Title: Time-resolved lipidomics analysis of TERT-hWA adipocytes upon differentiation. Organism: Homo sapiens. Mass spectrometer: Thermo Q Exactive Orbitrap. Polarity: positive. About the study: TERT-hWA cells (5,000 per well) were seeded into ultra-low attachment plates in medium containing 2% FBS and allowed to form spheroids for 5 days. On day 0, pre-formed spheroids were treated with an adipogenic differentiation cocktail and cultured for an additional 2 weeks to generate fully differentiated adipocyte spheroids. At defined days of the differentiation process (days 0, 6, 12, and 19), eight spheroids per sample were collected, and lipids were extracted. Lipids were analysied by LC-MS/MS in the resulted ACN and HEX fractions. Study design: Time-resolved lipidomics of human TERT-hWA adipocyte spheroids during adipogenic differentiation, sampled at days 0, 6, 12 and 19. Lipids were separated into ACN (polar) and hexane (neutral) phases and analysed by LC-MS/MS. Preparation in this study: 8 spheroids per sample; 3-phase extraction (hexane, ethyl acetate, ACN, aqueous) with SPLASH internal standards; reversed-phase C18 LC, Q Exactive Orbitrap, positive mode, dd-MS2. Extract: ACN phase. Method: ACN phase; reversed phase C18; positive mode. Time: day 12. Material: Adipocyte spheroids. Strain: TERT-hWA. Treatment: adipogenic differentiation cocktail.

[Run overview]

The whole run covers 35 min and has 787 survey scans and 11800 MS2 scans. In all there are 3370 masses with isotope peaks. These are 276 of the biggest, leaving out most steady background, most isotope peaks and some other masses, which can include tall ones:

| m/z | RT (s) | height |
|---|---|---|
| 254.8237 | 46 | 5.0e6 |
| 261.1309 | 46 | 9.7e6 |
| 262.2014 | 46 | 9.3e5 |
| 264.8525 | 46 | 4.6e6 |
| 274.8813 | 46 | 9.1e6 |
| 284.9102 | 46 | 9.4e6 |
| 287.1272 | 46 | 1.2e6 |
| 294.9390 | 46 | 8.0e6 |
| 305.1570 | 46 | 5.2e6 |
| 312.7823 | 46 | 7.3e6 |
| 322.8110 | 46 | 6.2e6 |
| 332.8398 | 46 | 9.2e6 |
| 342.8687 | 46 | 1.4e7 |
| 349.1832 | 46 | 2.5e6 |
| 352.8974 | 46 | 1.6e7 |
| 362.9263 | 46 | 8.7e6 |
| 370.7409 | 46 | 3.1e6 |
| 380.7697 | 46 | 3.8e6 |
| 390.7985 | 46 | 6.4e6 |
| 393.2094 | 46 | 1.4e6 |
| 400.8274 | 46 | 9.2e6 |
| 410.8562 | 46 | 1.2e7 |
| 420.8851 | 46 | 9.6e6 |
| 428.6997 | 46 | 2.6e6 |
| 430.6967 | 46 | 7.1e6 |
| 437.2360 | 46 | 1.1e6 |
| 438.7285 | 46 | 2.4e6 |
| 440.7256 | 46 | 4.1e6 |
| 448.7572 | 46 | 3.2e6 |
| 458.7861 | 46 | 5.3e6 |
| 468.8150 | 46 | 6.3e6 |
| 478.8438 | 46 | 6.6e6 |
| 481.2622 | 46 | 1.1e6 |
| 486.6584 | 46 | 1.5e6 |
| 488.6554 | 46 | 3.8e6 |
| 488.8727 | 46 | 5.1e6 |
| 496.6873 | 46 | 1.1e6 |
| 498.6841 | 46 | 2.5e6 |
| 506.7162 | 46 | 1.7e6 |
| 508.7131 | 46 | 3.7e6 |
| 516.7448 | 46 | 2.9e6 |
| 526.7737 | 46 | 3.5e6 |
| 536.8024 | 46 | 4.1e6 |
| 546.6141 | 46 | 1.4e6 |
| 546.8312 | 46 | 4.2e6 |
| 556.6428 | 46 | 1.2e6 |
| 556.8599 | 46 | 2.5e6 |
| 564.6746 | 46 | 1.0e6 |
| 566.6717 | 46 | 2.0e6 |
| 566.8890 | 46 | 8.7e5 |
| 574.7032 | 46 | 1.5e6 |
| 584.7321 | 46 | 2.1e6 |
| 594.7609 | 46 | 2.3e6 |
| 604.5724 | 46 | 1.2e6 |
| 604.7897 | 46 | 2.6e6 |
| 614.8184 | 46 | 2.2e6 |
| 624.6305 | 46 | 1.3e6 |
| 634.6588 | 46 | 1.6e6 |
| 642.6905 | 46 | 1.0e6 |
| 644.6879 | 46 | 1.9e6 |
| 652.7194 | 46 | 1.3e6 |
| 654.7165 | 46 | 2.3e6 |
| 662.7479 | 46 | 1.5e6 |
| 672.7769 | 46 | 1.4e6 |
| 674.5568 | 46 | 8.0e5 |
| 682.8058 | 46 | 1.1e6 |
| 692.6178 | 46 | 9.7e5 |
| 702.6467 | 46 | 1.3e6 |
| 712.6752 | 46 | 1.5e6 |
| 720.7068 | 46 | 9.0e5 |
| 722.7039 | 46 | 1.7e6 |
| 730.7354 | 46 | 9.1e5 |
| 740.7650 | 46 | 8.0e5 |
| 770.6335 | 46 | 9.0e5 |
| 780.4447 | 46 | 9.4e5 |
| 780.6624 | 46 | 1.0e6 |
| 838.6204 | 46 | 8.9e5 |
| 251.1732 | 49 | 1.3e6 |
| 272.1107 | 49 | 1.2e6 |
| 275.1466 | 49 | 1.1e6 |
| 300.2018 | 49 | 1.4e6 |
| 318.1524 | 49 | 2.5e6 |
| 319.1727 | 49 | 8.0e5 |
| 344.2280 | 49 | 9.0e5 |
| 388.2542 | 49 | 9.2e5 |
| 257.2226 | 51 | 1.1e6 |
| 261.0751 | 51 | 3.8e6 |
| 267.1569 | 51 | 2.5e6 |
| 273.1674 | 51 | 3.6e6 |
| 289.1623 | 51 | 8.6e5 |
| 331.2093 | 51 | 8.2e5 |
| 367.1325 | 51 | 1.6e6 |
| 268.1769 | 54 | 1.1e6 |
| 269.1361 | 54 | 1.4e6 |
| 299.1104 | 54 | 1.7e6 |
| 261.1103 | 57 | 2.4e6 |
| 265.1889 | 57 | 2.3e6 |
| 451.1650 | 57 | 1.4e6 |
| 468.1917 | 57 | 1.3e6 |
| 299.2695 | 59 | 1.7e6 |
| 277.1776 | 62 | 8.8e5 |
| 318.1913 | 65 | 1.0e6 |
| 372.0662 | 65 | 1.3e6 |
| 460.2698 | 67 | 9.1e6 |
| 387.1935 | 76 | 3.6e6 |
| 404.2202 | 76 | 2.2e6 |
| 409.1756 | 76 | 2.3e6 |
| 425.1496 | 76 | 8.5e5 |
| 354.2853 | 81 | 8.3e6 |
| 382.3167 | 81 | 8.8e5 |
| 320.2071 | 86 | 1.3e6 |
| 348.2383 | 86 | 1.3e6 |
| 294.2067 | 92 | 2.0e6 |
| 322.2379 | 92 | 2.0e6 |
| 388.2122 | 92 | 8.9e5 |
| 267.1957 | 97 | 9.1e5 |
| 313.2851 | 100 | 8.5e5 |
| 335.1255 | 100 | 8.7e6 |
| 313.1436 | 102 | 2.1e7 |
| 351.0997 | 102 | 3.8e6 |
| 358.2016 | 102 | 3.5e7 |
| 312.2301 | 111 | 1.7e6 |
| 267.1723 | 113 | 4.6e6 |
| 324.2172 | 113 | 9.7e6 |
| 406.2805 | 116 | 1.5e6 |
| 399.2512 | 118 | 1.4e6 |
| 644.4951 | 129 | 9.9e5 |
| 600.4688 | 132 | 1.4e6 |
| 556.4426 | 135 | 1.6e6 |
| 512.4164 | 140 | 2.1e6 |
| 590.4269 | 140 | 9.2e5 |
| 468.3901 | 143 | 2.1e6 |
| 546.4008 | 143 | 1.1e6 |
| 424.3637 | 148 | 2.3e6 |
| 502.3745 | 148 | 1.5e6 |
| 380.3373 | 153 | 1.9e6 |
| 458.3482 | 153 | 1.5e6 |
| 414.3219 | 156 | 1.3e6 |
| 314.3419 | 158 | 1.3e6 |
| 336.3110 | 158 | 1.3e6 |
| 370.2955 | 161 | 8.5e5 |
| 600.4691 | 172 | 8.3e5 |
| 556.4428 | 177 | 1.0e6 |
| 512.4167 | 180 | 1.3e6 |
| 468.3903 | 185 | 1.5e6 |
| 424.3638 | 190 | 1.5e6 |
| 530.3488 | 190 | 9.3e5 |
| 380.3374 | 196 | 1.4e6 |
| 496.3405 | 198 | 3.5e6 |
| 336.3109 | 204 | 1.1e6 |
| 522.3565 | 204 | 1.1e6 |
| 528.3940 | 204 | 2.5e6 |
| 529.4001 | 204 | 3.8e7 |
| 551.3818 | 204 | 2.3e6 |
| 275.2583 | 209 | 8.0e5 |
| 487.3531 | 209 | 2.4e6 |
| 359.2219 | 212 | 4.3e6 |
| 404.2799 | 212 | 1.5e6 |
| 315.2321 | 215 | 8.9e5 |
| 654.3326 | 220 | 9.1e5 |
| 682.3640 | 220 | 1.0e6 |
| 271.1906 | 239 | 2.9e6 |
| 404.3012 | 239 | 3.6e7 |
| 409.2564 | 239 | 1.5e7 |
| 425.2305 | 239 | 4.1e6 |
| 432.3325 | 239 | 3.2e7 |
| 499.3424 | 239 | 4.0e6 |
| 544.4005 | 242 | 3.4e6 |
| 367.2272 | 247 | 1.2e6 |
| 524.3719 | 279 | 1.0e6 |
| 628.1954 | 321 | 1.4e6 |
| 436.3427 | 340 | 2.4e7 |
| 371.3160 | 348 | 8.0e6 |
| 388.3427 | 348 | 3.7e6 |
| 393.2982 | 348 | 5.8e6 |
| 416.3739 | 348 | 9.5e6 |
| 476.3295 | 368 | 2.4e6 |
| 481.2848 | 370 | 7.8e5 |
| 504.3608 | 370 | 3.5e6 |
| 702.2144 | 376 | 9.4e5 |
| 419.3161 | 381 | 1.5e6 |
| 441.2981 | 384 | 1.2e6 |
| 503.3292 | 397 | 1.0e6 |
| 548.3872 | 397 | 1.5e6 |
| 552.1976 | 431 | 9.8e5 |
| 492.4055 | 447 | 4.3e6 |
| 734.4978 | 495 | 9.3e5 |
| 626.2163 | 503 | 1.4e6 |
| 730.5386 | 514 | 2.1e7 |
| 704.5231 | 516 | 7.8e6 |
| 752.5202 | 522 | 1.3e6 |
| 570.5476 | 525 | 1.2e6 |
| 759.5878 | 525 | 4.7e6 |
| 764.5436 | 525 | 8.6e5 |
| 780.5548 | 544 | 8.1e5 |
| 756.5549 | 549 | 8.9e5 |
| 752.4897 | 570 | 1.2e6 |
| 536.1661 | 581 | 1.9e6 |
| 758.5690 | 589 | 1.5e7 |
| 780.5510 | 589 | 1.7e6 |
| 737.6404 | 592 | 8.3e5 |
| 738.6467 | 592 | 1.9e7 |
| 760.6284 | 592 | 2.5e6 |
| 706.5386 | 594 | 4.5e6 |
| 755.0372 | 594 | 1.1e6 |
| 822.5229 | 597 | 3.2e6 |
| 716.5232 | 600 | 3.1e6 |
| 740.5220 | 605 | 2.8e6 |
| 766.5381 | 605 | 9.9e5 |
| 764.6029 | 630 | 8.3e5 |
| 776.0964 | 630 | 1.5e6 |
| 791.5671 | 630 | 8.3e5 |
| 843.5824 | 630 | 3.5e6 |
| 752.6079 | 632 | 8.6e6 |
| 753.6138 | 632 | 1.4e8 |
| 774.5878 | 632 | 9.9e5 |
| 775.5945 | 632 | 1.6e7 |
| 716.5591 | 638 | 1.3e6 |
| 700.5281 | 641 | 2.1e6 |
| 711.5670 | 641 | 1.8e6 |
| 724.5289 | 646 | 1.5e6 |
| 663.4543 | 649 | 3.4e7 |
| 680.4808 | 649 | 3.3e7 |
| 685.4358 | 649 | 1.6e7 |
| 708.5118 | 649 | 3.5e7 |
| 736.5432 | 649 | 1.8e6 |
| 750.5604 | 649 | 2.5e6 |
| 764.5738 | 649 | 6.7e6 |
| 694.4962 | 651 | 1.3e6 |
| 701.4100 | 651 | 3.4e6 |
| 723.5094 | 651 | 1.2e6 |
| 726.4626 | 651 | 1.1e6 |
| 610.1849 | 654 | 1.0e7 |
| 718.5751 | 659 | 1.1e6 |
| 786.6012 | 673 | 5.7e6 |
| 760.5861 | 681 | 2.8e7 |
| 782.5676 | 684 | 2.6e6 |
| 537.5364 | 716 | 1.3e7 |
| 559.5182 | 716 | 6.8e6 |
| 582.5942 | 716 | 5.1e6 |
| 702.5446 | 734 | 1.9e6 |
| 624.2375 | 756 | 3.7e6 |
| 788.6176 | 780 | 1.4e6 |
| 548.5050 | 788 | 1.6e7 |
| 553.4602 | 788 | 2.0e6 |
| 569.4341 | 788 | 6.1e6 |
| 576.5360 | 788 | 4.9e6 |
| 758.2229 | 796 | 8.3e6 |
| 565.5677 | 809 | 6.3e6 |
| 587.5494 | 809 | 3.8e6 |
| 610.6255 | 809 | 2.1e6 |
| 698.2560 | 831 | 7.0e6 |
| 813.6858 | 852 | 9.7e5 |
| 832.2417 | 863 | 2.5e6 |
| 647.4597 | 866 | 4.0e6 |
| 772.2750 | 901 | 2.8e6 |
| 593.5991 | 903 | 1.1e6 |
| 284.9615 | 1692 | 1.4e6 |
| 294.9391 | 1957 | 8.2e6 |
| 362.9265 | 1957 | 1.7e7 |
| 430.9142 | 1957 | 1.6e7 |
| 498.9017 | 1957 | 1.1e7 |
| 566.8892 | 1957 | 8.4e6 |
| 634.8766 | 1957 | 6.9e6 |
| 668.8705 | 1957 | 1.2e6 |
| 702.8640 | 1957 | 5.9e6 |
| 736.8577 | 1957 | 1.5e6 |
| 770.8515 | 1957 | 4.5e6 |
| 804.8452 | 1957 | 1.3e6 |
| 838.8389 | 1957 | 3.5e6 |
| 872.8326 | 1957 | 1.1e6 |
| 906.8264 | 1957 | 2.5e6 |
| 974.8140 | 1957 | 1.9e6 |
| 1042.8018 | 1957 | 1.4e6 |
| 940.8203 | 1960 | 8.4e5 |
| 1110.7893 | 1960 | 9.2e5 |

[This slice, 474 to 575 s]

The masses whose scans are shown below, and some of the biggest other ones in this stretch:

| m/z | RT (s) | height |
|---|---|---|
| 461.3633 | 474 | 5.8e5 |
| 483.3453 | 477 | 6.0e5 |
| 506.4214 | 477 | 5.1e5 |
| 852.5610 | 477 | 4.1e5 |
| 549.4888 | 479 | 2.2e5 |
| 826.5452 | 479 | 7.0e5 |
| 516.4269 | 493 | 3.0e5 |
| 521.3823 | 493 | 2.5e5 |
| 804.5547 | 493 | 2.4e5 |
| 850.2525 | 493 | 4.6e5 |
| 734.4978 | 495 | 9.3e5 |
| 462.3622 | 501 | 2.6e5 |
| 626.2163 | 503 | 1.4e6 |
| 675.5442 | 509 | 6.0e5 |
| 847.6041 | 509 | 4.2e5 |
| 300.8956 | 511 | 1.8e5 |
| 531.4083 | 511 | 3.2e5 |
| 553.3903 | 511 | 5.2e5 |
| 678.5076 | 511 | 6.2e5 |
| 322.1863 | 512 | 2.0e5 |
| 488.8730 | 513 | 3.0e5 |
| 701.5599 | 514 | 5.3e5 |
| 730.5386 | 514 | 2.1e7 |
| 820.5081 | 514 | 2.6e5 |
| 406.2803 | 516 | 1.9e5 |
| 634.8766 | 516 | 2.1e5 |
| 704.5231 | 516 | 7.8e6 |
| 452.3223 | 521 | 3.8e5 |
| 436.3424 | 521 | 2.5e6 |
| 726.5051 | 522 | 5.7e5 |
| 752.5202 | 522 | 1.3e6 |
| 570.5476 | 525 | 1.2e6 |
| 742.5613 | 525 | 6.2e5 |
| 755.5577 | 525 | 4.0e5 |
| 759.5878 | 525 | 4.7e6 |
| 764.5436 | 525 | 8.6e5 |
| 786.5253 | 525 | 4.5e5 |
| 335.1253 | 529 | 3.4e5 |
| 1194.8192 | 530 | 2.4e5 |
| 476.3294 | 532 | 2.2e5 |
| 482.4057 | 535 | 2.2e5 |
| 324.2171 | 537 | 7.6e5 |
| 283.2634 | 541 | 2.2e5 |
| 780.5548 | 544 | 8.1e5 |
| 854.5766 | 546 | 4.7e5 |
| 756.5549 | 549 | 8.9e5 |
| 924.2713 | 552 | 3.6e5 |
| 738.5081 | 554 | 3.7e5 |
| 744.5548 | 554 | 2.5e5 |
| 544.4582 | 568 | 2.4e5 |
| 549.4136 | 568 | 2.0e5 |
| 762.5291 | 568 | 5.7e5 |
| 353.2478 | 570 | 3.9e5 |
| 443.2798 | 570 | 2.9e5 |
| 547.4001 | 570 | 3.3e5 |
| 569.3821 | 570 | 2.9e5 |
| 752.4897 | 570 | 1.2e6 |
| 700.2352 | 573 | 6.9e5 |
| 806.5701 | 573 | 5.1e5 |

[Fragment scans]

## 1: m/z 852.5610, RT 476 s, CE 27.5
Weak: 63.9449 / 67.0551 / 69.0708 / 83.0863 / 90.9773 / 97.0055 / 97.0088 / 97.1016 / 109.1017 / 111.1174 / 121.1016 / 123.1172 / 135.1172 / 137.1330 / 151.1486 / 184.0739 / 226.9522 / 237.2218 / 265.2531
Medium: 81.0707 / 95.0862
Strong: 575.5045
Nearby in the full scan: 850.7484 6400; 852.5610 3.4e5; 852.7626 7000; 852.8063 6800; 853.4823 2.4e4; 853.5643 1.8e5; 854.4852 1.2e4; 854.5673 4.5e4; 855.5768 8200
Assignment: Assigned product ions: 575.5045 C37H67O4+, 95.0862 C7H11+, 81.0707 C6H9+, 69.0708 C5H9+. Fragments are those of a phosphatidylinositol. Mass fits PI 34:2, C43H79O13P, as [M+NH4]+. Only the total of carbons and double bonds is known.

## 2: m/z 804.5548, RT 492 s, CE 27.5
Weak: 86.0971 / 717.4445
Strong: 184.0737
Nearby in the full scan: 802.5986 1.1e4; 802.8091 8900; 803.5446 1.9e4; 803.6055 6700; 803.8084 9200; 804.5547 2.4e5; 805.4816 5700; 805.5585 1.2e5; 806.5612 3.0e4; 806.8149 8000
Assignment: Assigned product ions: 184.0737 C5H15NO4P+, 86.0971 C5H12N+. Level 3: PC 38:7 | C46H78NO8P | [M+H]+.

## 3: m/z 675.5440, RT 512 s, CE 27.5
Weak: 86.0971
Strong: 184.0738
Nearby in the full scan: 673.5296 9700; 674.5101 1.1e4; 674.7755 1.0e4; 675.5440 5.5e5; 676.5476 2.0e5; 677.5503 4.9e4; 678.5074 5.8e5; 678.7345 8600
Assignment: Ion C37H76N2O6P+, likely [M+H]+ of C37H75N2O6P; structure open. Estimated probability 0.96.

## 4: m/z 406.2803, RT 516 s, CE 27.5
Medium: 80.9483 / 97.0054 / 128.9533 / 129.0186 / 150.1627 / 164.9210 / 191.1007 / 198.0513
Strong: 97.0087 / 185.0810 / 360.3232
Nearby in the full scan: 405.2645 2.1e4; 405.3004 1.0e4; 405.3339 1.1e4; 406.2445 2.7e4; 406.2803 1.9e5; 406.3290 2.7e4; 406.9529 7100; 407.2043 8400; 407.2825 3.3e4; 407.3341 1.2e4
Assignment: Best ion formula, uncertain: C20H40NO7+. This spectrum alone may not be enough to confirm it. Some main peaks are unassigned, so the spectrum may be mixed.

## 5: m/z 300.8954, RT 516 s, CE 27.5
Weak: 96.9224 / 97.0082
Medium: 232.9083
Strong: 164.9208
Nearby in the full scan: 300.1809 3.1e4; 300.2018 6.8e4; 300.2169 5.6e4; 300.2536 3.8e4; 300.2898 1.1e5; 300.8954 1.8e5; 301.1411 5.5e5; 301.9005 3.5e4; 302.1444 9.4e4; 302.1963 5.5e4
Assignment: Reads as inorganic or metal-containing ion. Estimated probability 0.80. The spectrum may be mixed.

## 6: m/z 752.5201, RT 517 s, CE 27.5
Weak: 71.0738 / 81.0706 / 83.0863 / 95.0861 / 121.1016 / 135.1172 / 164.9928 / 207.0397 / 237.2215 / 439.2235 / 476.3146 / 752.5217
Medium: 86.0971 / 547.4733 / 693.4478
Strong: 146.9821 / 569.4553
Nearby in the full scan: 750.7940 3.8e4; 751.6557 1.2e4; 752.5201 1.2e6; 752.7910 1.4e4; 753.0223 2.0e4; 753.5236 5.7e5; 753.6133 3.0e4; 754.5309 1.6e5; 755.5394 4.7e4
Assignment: Fragments: 693.4478 C37H67NaO8P+, 547.4733 C35H63O4+, 439.2235 C21H37NaO6P+, 207.0397 C5H13NaO5P+, 146.9821 C2H5NaO4P+, 86.0971 C5H12N+. The ion is C40H76NNaO8P+. Estimated probability 0.93. Likely class: Glycerophospholipids.

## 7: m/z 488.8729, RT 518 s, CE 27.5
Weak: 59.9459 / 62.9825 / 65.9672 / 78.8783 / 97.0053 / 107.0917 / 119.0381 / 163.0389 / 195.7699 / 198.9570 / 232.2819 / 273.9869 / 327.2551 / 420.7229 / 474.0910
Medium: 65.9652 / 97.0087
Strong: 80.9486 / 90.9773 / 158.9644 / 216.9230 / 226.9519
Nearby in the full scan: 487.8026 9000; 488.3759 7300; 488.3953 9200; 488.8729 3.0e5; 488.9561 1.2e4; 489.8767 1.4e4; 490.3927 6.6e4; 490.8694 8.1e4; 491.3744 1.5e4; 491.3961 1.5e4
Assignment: Reads as inorganic or metal-containing ion. Estimated probability 0.80.

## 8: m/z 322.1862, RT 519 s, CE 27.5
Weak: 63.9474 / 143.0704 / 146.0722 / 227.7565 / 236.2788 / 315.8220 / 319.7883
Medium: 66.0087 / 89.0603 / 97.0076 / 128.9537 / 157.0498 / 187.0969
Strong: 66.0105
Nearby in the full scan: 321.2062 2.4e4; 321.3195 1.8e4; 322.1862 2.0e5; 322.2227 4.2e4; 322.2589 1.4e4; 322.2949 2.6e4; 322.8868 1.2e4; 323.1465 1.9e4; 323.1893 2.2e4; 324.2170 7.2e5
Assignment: Low-mass fragments fit 143.0704 C7H11O3+, 89.0603 C4H9O2+. No confident formula. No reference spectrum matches.

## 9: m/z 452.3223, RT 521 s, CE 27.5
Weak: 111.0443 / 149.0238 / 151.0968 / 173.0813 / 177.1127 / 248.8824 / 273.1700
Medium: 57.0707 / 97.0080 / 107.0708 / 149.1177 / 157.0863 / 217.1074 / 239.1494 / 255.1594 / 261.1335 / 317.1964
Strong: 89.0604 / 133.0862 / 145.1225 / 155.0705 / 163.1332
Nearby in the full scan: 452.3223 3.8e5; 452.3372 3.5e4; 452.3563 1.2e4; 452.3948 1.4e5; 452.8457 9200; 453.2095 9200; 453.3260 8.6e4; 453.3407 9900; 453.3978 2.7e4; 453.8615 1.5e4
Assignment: Assigned ions: 217.1074 C10H17O5+, 163.1332 C8H19O3+, 155.0705 C8H11O3+, 145.1225 C8H17O2+, 133.0862 C6H13O3+, 89.0604 C4H9O2+. [M+NH4]+ of C22H42O8, probably Bis[2-(2-butoxyethoxy)ethyl] hexandioate, CCCCOCCOCCOC(=O)CCCCC(=O)OCCOCCOCCCC. Estimated probability 0.72.
Structure candidates for C22H42O8 [M+NH4]+, most likely first: 72% Bis[2-(2-butoxyethoxy)ethyl] hexandioate, CCCCOCCOCCOC(=O)CCCCC(=O)OCCOCCOCCCC | 28% other

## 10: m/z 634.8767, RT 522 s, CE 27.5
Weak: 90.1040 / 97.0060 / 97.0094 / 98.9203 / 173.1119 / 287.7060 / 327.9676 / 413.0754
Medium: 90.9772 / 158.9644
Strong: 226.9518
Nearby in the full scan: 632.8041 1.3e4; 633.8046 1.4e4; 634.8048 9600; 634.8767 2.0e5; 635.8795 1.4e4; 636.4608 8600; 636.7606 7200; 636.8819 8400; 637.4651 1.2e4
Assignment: Reads as salt cluster ion. Estimated probability 0.80.

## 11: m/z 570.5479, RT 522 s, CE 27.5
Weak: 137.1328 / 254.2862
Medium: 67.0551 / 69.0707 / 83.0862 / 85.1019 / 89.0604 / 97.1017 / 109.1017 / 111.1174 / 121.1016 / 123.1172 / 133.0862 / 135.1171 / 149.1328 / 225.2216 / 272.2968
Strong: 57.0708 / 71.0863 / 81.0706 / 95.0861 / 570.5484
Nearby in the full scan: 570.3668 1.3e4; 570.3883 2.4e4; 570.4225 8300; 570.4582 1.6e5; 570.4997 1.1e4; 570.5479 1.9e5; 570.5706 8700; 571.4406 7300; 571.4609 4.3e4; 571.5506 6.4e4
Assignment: Low-mass fragments fit 135.1171 C10H15+, 121.1016 C9H13+, 109.1017 C8H13+, 95.0861 C7H11+, 85.1019 C6H13+. No confident formula. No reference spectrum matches. The spectrum may be mixed.

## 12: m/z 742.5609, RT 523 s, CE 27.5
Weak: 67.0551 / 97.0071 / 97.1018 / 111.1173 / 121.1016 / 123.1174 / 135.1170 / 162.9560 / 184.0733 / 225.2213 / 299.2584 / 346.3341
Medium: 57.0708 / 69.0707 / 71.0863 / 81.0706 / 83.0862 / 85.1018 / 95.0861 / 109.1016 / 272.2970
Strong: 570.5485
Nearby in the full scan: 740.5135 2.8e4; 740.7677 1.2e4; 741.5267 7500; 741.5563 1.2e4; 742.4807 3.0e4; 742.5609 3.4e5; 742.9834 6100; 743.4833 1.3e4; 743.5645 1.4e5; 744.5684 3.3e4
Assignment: Low-mass fragments fit 121.1016 C9H13+, 109.1016 C8H13+, 95.0861 C7H11+, 85.1018 C6H13+, 83.0862 C6H11+. Formula candidates: C45H76NO7+ 0.08. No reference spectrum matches.

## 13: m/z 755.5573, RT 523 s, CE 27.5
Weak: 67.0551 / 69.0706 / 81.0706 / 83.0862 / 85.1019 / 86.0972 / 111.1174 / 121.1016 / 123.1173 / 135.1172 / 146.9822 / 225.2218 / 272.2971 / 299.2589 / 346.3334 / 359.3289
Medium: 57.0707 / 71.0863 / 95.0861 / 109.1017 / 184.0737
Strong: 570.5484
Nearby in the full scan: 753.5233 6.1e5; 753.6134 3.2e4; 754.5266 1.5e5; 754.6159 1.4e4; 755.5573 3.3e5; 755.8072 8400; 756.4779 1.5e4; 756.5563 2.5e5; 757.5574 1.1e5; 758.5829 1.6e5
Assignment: Low-mass fragments fit 121.1016 C9H13+, 111.1174 C8H15+, 109.1017 C8H13+, 95.0861 C7H11+, 83.0862 C6H11+. No confident formula. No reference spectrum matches.

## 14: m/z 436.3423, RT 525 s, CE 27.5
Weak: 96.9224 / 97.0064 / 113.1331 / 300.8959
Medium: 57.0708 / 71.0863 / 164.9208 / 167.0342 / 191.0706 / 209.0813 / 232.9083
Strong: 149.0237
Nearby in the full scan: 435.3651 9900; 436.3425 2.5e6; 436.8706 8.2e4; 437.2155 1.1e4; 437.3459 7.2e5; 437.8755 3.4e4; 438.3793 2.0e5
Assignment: Fragments: 209.0813 C11H13O4+, 167.0342 C8H7O4+, 149.0237 C8H5O3+, 71.0863 C5H11+. [M+NH4]+ of C26H42O4; a weak lead is Diisononyl phthalate, CC(C)CCCCCCOC(=O)c1ccccc1C(=O)OCCCCCCC(C)C or something close to it. Estimated probability 0.68. Likely class: Benzene and substituted derivatives.
Structure candidates for C26H42O4 [M+NH4]+, most likely first: 27% Diisononyl phthalate, CC(C)CCCCCCOC(=O)c1ccccc1C(=O)OCCCCCCC(C)C | 3% 3-O-pentadecyl 1-O-propyl benzene-1,3-dicarboxylate, CCCCCCCCCCCCCCCOC(=O)c1cccc(C(=O)OCCC)c1 | 3% Dinonyl phthalate, CCCCCCCCCOC(=O)c1ccccc1C(=O)OCCCCCCCCC | 3% Octyl decyl phthalate, CCCCCCCCCCOC(=O)c1ccccc1C(=O)OCCCCCCCC | 64% other

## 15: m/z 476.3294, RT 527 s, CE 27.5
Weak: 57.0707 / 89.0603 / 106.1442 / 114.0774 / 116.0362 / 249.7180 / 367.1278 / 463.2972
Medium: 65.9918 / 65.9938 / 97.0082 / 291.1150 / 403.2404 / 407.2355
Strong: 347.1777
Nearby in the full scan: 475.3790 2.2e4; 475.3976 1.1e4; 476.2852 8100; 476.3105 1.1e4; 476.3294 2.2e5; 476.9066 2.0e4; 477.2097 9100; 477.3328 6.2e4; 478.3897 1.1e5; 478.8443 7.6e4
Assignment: Peaks explained: 403.2404 C24H36O3P+, 347.1777 C20H28O3P+, 291.1150 C16H20O3P+, 57.0707 C4H9+. [M+NH4]+ of C28H43O3P; best candidate, uncertain: bis(2,4-ditert-butylphenyl) hydrogen phosphite, CC(C)(C)c1ccc(OP(O)Oc2ccc(C(C)(C)C)cc2C(C)(C)C)c(C(C)(C)C)c1. Estimated probability 0.54. Likely class: Benzene and substituted derivatives.
Structure candidates for C28H43O3P [M+NH4]+, most likely first: 54% bis(2,4-ditert-butylphenyl) hydrogen phosphite, CC(C)(C)c1ccc(OP(O)Oc2ccc(C(C)(C)C)cc2C(C)(C)C)c(C(C)(C)C)c1 | 46% other

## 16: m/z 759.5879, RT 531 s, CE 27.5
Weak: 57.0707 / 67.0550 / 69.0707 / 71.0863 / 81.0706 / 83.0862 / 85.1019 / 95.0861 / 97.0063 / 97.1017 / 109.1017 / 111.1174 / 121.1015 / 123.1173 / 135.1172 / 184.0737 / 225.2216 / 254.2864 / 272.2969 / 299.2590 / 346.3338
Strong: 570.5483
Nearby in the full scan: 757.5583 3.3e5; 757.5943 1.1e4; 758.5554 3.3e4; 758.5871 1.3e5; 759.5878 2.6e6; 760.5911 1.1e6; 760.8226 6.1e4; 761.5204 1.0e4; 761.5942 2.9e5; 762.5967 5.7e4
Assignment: Low-mass fragments fit 109.1017 C8H13+, 95.0861 C7H11+. No confident formula. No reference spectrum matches.

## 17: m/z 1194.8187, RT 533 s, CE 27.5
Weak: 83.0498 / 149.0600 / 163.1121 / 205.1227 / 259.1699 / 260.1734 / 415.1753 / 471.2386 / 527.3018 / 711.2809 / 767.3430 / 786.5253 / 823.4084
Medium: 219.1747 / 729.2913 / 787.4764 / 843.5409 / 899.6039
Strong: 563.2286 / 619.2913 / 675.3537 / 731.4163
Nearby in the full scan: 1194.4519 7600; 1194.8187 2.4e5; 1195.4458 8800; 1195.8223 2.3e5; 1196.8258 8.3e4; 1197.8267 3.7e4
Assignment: Fragment formulas: 899.6039 C56H83O9+, 843.5409 C52H75O9+, 731.4163 C44H59O9+, 729.2913 C41H45O12+, 675.3537 C40H51O9+, 219.1747 C15H23O+. Best ion formula, uncertain: C73H112NO12+. Estimated probability 0.35.

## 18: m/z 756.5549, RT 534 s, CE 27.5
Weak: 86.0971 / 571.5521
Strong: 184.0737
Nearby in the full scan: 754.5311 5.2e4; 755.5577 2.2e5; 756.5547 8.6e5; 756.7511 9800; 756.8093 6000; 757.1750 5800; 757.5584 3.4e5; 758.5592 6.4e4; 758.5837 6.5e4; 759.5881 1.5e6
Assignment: Assigned product ions: 184.0737 C5H15NO4P+, 86.0971 C5H12N+. Ion C42H79NO8P+, likely [M+H]+ of C42H78NO8P; structure open. Estimated probability 0.95. Likely class: Glycerophospholipids.

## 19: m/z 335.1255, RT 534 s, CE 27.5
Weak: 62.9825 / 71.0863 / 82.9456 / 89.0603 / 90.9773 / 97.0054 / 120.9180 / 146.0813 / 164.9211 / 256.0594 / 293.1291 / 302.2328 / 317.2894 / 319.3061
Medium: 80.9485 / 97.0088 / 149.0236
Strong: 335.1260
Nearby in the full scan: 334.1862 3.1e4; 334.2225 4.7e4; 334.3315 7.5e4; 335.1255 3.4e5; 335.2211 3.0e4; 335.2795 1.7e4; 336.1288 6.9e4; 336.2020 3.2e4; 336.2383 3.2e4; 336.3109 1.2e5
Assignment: The ion is C19H20NaO4+. This ion alone may not settle the call.

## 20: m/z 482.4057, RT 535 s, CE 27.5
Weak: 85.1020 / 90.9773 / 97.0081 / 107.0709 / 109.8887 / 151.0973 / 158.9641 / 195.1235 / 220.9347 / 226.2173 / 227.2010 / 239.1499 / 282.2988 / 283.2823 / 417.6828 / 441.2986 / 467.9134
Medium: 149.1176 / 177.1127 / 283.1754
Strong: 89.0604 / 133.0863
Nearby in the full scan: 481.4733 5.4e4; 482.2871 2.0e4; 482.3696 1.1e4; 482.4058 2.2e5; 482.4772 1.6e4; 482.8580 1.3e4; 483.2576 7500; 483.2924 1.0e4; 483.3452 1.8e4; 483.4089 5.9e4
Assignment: Assigned product ions: 283.1754 C12H27O7+, 239.1499 C10H23O6+, 226.2173 C14H28NO+, 195.1235 C8H19O5+, 149.1176 C7H17O3+, 107.0709 C4H11O3+. Ion C25H56NO7+, likely [M+NH4]+ of C25H52O7; structure open. Estimated probability 0.89. Likely class: Organooxygen compounds.
Structure candidates for C25H52O7 [M+NH4]+, most likely first: 27% CCCCCCCCCCCCCOCCOCCOCCOCCOCCOCCO | 8% CCCCCCCCCCCC(C)OCCOCCOCCOCCOCCOCCO (in silico) | 65% other

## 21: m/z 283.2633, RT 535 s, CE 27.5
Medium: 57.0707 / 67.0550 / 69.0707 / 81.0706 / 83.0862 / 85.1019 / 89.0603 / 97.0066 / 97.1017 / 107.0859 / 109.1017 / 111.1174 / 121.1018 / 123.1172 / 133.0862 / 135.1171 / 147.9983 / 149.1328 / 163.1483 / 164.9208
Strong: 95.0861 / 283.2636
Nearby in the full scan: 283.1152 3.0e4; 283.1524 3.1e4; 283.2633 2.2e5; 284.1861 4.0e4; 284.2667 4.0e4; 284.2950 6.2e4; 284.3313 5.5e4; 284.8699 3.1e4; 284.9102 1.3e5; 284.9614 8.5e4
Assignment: Assigned ions: 95.0861 C7H11+, 81.0706 C6H9+. Ion C18H35O2+, likely [M+H]+ of C18H34O2; structure open. Estimated probability 0.79.

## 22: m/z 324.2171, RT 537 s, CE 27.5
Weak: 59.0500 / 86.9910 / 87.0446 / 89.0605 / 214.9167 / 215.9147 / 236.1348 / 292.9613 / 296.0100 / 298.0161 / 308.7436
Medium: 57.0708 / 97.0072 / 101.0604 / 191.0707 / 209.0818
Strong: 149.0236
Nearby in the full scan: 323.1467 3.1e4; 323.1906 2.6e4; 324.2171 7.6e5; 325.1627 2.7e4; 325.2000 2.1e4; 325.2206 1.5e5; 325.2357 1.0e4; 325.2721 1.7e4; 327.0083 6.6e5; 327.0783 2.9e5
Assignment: Ion C18H30NO4+, likely [M+NH4]+ of C18H26O4; structure open. This scan alone may not settle the call. Estimated probability 0.84.

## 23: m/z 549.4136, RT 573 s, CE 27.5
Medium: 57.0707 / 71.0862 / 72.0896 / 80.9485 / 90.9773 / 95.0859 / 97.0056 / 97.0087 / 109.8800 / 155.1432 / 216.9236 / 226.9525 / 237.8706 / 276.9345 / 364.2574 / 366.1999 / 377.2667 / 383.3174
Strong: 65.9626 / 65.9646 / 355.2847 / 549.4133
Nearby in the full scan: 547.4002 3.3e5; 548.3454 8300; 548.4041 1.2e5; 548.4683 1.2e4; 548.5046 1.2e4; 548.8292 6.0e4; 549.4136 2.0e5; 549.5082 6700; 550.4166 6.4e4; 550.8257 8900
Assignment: The ion is C31H58NaO6+. This ion alone may not settle the call.

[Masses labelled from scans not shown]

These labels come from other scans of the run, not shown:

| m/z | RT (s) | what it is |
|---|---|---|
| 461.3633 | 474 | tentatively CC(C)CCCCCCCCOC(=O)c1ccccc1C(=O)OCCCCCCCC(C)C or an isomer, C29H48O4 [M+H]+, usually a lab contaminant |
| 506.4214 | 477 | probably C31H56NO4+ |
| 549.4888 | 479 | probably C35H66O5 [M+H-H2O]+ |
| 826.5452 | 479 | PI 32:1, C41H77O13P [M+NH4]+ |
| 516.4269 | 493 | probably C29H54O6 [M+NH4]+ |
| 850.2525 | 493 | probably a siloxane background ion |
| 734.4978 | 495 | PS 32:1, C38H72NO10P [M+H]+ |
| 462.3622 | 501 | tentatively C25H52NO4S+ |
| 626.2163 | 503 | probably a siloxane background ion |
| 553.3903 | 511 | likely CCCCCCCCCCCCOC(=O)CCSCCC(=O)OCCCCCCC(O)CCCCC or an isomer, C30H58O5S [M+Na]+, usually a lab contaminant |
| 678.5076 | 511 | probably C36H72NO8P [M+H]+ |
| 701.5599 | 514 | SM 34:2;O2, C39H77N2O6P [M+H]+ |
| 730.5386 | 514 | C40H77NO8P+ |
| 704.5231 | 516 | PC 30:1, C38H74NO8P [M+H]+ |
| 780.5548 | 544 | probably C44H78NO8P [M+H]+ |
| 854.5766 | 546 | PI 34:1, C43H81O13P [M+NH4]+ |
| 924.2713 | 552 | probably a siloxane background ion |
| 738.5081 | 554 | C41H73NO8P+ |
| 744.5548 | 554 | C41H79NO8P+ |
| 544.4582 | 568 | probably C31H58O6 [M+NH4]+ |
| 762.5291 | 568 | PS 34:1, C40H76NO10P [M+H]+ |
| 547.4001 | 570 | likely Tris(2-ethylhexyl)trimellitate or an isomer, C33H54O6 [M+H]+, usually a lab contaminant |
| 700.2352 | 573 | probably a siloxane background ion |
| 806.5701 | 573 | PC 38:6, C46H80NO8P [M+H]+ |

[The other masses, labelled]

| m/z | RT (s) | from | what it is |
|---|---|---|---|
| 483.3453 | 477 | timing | probably [M+Na]+ of the molecule that gives 461.3633 (C29H48O4), usually a lab contaminant |
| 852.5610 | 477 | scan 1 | PI 34:2, C43H79O13P [M+NH4]+ |
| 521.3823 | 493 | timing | probably [M+Na]+ of the molecule that gives 516.4269 (C29H54O6) |
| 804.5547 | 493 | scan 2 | PC 38:7, C46H78NO8P [M+H]+ |
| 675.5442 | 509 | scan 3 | probably C37H75N2O6P [M+H]+ |
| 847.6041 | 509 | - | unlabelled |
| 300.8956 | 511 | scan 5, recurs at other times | probably an inorganic or metal-containing ion (perhaps background, or a peak's tail) |
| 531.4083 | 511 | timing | probably [M+H]+ of the molecule that gives 553.3903 (likely CCCCCCCCCCCCOC(=O)CCSCCC(=O)OCCCCCCC(O)CCCCC or an isomer), usually a lab contaminant |
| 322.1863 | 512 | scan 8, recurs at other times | unlabelled (perhaps background, or a peak's tail) |
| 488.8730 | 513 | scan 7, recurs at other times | probably an inorganic or metal-containing ion (perhaps background, or a peak's tail) |
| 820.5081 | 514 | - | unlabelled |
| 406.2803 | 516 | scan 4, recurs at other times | tentatively C20H40NO7+ (the spectrum may be mixed) (perhaps background, or a peak's tail) |
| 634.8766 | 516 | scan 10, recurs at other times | probably a salt cluster ion (perhaps background, or a peak's tail) |
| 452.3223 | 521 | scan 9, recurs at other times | likely Bis[2-(2-butoxyethoxy)ethyl] hexandioate, C22H42O8 [M+NH4]+, usually a lab contaminant (perhaps background, or a peak's tail) |
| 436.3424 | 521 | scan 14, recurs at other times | tentatively Diisononyl phthalate or an isomer, C26H42O4 [M+NH4]+, usually a lab contaminant (perhaps background, or a peak's tail) |
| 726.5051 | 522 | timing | probably [M+Na]+ of the molecule that gives 704.5231 (PC 30:1) |
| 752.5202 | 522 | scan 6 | C40H76NNaO8P+ |
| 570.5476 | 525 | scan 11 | unlabelled |
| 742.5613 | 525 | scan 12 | unlabelled |
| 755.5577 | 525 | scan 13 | unlabelled |
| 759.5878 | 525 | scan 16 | unlabelled |
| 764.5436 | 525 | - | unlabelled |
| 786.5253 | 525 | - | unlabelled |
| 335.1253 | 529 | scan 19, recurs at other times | probably C19H20NaO4+ (perhaps background, or a peak's tail) |
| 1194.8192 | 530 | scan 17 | tentatively C73H112NO12+ |
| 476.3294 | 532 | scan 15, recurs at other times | tentatively bis(2,4-ditert-butylphenyl) hydrogen phosphite, C28H43O3P [M+NH4]+, usually a lab contaminant (perhaps background, or a peak's tail) |
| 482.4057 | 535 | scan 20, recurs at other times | probably C25H52O7 [M+NH4]+ (perhaps background, or a peak's tail) |
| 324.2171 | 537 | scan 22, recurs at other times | probably C18H26O4 [M+NH4]+ (perhaps background, or a peak's tail) |
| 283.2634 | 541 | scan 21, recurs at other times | probably C18H34O2 [M+H]+ (perhaps background, or a peak's tail) |
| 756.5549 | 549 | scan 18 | probably C42H78NO8P [M+H]+ |
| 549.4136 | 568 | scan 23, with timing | probably [M+Na]+ of the molecule that gives 544.4582 (C31H58O6) |
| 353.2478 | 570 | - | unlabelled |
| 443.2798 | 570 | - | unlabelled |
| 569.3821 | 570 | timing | probably [M+Na]+ of the molecule that gives 547.4001 (likely Tris(2-ethylhexyl)trimellitate or an isomer), usually a lab contaminant |
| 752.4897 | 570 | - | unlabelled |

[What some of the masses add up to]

- At 474 s, 2 masses probably come from one molecule, tentatively CC(C)CCCCCCCCOC(=O)c1ccccc1C(=O)OCCCCCCCC(C)C or an isomer (C29H48O4), usually a lab contaminant: 461.3633 [M+H]+ and 483.3453 [M+Na]+.
- At 493 s, 2 masses probably come from one molecule, C29H54O6: 516.4269 [M+NH4]+ and 521.3823 [M+Na]+.
- At 511 s, 2 masses probably come from one molecule, likely CCCCCCCCCCCCOC(=O)CCSCCC(=O)OCCCCCCC(O)CCCCC or an isomer (C30H58O5S), usually a lab contaminant: 553.3903 [M+Na]+ and 531.4083 [M+H]+.
- At 516 s, 2 masses probably come from one molecule, PC 30:1 (C38H74NO8P): 704.5231 [M+H]+ and 726.5051 [M+Na]+.
- At 568 s, 2 masses probably come from one molecule, C31H58O6: 544.4582 [M+NH4]+ and 549.4136 [M+Na]+.
- At 570 s, 2 masses probably come from one molecule, likely Tris(2-ethylhexyl)trimellitate or an isomer (C33H54O6), usually a lab contaminant: 547.4001 [M+H]+ and 569.3821 [M+Na]+.